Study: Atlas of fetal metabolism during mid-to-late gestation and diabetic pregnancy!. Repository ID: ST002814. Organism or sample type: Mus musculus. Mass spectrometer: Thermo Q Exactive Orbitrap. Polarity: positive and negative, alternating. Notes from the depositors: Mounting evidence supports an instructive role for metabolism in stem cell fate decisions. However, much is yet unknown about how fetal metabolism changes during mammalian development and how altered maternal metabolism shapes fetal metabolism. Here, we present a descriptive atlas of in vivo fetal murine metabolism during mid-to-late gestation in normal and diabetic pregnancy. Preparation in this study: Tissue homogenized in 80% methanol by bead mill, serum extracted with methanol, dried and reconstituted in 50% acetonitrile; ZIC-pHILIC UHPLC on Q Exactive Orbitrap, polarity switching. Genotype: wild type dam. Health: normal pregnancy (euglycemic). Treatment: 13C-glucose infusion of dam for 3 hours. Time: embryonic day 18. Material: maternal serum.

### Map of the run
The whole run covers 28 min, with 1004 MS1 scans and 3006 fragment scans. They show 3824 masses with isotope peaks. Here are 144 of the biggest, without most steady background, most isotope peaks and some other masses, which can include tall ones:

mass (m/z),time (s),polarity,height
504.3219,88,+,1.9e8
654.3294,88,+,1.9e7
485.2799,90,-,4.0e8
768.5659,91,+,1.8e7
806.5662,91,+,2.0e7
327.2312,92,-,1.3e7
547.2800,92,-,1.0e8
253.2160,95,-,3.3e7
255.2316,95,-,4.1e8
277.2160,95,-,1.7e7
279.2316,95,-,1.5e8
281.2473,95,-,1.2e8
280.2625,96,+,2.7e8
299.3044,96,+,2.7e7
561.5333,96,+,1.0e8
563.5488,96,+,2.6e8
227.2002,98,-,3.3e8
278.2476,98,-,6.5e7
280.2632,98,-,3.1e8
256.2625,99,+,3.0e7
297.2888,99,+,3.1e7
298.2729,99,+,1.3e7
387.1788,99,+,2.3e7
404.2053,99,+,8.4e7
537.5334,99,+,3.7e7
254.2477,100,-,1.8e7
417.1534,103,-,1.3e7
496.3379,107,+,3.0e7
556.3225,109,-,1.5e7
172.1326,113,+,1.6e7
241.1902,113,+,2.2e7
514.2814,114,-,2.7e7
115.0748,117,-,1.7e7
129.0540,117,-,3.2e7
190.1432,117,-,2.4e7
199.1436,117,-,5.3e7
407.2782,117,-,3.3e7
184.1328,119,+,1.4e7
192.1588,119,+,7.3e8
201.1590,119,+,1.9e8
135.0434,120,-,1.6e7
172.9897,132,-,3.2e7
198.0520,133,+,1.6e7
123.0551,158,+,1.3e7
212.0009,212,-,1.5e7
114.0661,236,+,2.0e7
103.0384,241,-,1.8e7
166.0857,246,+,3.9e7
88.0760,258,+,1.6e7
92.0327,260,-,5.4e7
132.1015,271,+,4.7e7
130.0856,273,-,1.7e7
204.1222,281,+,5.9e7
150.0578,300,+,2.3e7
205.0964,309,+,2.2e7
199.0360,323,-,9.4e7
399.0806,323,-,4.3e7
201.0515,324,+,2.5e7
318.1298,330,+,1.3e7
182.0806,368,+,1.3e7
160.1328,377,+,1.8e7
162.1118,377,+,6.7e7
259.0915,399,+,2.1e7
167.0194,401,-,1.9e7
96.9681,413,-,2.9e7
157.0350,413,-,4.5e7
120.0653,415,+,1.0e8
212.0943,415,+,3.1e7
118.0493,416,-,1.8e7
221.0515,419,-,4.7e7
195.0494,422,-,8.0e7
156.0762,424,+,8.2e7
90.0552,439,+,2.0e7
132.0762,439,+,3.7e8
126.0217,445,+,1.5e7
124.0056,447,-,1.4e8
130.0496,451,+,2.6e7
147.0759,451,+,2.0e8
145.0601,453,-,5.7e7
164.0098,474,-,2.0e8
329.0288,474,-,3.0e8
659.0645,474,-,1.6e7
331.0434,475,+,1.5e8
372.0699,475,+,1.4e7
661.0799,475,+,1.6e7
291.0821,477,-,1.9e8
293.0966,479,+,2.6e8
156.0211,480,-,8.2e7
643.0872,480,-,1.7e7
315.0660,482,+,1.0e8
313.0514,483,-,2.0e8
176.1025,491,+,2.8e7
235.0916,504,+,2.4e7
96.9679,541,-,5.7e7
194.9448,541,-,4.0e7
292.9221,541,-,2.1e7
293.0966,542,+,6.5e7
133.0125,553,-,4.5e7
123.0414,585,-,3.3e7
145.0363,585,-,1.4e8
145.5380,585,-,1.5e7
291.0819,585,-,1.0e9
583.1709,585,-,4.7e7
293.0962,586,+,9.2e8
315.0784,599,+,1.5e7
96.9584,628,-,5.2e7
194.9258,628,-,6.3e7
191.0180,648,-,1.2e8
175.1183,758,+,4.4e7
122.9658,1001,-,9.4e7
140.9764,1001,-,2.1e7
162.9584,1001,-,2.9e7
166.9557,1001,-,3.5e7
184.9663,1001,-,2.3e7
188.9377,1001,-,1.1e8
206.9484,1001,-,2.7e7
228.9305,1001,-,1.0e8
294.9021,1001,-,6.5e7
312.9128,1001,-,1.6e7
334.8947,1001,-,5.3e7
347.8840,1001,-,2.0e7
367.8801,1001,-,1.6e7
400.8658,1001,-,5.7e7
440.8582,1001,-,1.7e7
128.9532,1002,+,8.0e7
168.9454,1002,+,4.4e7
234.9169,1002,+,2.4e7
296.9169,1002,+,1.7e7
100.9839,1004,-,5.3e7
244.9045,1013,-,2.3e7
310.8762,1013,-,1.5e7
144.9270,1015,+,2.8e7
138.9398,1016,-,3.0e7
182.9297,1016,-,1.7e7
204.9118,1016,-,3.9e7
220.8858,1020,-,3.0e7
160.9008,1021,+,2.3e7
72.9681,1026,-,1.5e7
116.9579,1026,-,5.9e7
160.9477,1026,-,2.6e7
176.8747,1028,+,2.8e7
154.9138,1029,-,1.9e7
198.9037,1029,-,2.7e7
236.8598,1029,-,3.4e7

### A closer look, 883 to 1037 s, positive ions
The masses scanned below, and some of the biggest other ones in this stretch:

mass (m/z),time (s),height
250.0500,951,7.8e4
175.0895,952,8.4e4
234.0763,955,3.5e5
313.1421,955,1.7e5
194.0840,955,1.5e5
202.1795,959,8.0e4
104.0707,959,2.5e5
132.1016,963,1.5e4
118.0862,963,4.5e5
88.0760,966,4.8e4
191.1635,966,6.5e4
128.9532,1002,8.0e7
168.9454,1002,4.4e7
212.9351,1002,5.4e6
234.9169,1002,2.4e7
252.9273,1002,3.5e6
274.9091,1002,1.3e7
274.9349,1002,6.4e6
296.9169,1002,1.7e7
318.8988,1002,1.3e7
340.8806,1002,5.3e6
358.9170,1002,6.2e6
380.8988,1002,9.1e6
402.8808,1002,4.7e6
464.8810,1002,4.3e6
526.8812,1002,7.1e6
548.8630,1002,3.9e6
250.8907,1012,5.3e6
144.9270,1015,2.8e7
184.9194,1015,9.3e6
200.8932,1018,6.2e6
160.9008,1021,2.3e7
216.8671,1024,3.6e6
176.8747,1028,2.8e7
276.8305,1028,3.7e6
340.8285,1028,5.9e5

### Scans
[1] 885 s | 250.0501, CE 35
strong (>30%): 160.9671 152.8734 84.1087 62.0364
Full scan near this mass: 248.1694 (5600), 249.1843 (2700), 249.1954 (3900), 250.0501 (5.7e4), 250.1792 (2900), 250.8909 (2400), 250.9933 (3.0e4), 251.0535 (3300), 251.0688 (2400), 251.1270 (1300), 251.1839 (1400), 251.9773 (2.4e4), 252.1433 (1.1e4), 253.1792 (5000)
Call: Composition C7H17KNO4S+; not identified further. Another ion of the same compound would help confirm this.
Peaks:
  160.9671 C3H6KO3S+ loss of C4H11NO

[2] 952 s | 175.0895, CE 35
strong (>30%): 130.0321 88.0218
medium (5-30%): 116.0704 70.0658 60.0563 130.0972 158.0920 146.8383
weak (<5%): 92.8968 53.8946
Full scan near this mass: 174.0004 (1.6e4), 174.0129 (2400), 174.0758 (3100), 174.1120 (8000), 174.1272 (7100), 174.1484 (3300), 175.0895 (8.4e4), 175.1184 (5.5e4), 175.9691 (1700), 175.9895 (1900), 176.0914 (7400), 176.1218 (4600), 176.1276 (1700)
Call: Tentatively N,N-dimethylmorpholine-4-carbothioamide, CN(C)C(=S)N1CCOCC1 (C7H14N2OS, [M+H]+).
Peaks:
  70.0658 C4H8N+ loss of C3H7NOS
  88.0218 C3H6NS+ loss of C4H9NO
  130.0321 C5H8NOS+ loss of C2H7N
Candidates for C7H14N2OS [M+H]+, with the chance of each:
  N,N-dimethylmorpholine-4-carbothioamide, CN(C)C(=S)N1CCOCC1 (55%)
  something else (45%)

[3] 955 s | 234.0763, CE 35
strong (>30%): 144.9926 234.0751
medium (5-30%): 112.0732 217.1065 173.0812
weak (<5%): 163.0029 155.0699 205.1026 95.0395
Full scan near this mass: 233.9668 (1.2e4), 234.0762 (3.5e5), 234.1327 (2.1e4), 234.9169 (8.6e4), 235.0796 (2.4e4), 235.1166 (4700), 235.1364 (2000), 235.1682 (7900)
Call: Tentatively C[N+](C)(CCO)CCCS(=O)(=O)[O-] (C7H17NO4S, [M+Na]+). Likely class: Organic sulfonic acids and derivatives.
Peaks:
  112.0732 C4H11NNaO+ loss of C3H6O3S
  144.9926 C3H6NaO3S+ loss of C4H11NO
  163.0029 C3H8NaO4S+ loss of C4H9N
  234.0751 C7H17NNaO4S+ precursor
Candidates for C7H17NO4S [M+Na]+, with the chance of each:
  C[N+](C)(CCO)CCCS(=O)(=O)[O-] (59%)
  something else (41%)

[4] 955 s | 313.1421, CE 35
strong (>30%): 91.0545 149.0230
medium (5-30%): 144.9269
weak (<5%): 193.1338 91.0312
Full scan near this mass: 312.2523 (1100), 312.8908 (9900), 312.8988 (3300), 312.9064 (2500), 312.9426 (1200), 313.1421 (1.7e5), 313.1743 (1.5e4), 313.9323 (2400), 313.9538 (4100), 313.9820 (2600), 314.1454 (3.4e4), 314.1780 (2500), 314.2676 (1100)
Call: [M+H]+ of C19H20O4; probably Benzyl butyl phthalate, CCCCOC(=O)c1ccccc1C(=O)OCc1ccccc1 or a near isomer.
Peaks:
  91.0545 C7H7+
  149.0230 C8H5O3+ loss of C11H16O

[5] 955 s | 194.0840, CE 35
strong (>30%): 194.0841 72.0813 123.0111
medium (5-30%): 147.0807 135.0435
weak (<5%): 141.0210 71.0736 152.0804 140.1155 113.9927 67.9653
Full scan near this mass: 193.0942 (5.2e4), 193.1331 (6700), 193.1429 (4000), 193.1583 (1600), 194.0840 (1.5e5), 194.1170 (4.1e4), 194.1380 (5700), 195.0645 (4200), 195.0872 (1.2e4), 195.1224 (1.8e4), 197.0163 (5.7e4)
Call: Best ion formula, uncertain: C7H16NO3S+.
Peaks:
  72.0813 C4H10N+ loss of C3H6O3S
  123.0111 C3H7O3S+ loss of C4H9N
  194.0841 C7H16NO3S+ precursor

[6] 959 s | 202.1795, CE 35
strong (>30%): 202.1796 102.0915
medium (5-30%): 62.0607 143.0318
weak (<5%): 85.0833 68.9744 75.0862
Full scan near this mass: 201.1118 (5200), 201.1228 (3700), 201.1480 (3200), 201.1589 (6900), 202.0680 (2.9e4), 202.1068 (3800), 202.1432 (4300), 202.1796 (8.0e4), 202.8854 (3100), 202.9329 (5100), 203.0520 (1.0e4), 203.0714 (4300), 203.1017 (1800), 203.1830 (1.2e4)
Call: Likely 4-Hydroxy-1-(2-hydroxyethyl)-2,2,6,6-tetramethylpiperidine, CC1(C)CC(O)CC(C)(C)N1CCO (C11H23NO2, [M+H]+).
Peaks:
  62.0607 C2H8NO+ loss of C9H16O
  102.0915 C5H12NO+ loss of C6H12O
  202.1796 C11H24NO2+ precursor
Candidates for C11H23NO2 [M+H]+, with the chance of each:
  4-Hydroxy-1-(2-hydroxyethyl)-2,2,6,6-tetramethylpiperidine, CC1(C)CC(O)CC(C)(C)N1CCO (75%)
  1-(methoxymethyl)-2,2,6,6-tetramethylpiperidin-4-ol, COCN1C(C)(C)CC(O)CC1(C)C (3%)
  something else (22%)

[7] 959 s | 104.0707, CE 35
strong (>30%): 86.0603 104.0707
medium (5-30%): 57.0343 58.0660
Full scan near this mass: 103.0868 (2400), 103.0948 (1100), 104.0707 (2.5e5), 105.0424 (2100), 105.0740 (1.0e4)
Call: Tentatively 3-aminoisobutanoic acid, CC(CN)C(=O)O (C4H9NO2, [M+H]+).
Peaks:
  57.0343 C3H5O+ loss of CH5NO
  58.0660 C3H8N+ loss of CH2O2
  86.0603 C4H8NO+ loss of H2O
  104.0707 C4H10NO2+ precursor
Candidates for C4H9NO2 [M+H]+, with the chance of each:
  3-aminoisobutanoic acid, CC(CN)C(=O)O (62%)
  something else (38%)

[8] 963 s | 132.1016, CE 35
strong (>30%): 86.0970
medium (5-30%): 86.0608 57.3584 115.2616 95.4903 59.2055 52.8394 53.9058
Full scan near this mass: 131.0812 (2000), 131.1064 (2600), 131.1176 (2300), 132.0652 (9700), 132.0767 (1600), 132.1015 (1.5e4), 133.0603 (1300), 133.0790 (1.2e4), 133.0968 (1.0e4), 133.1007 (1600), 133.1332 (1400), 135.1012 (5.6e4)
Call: Likely formula C6H13NO2 ([M+H]+, ion C6H14NO2+). Likely class: Carboxylic acids and derivatives.
Peaks:
  86.0608 C4H8NO+ loss of C2H6O
  86.0970 C5H12N+ loss of CH2O2
Candidates for C6H13NO2 [M+H]+, with the chance of each:
  Isoleucine, CCC(C)C(N)C(=O)O (27%)
  Leucine, CC(C)CC(N)C(=O)O (7%)
  something else (66%)

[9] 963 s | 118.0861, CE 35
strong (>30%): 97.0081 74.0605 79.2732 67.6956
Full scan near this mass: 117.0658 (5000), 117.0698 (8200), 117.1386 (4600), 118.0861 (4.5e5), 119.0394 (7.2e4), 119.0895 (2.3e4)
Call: Composition C5H12NO2+; not identified further. A better scan would help confirm this. Some main peaks are unassigned, so the spectrum may be mixed.

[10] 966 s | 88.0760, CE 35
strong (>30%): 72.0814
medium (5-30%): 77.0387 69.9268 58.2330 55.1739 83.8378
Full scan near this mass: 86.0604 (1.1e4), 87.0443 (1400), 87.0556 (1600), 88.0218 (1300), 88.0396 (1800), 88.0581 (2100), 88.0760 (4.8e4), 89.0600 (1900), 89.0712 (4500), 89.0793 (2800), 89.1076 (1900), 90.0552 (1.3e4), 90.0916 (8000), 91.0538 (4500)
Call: Composition C4H10NO+; not identified further. A better scan would help confirm this. Some main peaks are unassigned, so the spectrum may be mixed.

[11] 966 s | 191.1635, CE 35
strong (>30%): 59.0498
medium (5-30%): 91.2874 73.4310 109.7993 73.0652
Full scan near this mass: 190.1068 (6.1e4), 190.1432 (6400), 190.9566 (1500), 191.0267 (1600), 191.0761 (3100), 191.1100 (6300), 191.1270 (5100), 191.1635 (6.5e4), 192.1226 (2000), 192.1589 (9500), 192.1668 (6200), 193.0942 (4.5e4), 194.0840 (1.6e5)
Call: Composition C10H23O3+; not identified further.
Peaks:
  59.0498 C3H7O+ loss of C7H16O2
  73.0652 C4H9O+ loss of C6H14O2

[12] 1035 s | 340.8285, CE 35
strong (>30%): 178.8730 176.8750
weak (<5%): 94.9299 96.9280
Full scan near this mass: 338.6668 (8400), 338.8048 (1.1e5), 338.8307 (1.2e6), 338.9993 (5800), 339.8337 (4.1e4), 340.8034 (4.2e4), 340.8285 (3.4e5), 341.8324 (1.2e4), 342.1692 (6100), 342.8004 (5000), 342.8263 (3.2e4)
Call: Likely inorganic or metal-containing ion.

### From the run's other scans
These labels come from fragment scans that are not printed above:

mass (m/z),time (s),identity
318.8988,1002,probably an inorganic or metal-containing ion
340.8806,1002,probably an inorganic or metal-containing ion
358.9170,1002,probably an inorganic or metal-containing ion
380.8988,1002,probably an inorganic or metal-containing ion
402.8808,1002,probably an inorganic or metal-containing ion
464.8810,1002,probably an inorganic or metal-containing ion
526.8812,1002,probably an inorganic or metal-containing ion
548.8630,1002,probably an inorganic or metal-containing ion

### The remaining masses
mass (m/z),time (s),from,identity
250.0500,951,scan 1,probably C7H17KNO4S+
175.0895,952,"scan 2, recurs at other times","tentatively N,N-dimethylmorpholine-4-carbothioamide, C7H14N2OS [M+H]+ (perhaps background, or a peak's tail)"
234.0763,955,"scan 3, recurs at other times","tentatively C[N+](C)(CCO)CCCS(=O)(=O)[O-], C7H17NO4S [M+Na]+, usually a lab contaminant (perhaps background, or a peak's tail)"
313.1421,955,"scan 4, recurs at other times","likely Benzyl butyl phthalate or an isomer, C19H20O4 [M+H]+, usually a lab contaminant (perhaps background, or a peak's tail)"
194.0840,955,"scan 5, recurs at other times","tentatively C7H16NO3S+ (perhaps background, or a peak's tail)"
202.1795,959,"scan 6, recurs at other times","likely 4-Hydroxy-1-(2-hydroxyethyl)-2,2,6,6-tetramethylpiperidine, C11H23NO2 [M+H]+, usually a lab contaminant (perhaps background, or a peak's tail)"
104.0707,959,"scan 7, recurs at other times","tentatively 3-aminoisobutanoic acid, C4H9NO2 [M+H]+ (perhaps background, or a peak's tail)"
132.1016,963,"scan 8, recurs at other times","probably C6H13NO2 [M+H]+ (perhaps background, or a peak's tail)"
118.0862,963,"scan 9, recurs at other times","probably C5H12NO2+ (the spectrum may be mixed) (perhaps background, or a peak's tail)"
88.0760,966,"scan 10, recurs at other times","probably C4H10NO+ (the spectrum may be mixed) (perhaps background, or a peak's tail)"
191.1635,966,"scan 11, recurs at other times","C10H23O3+ (perhaps background, or a peak's tail)"
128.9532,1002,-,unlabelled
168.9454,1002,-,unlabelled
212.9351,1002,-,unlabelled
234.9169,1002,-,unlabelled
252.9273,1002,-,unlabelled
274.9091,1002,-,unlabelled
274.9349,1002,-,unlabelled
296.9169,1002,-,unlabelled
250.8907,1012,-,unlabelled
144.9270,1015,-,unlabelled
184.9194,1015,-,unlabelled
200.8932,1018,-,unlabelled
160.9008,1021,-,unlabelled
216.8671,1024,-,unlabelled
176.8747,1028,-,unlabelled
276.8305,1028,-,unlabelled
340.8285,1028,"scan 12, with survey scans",probably an isotope peak of 338.8306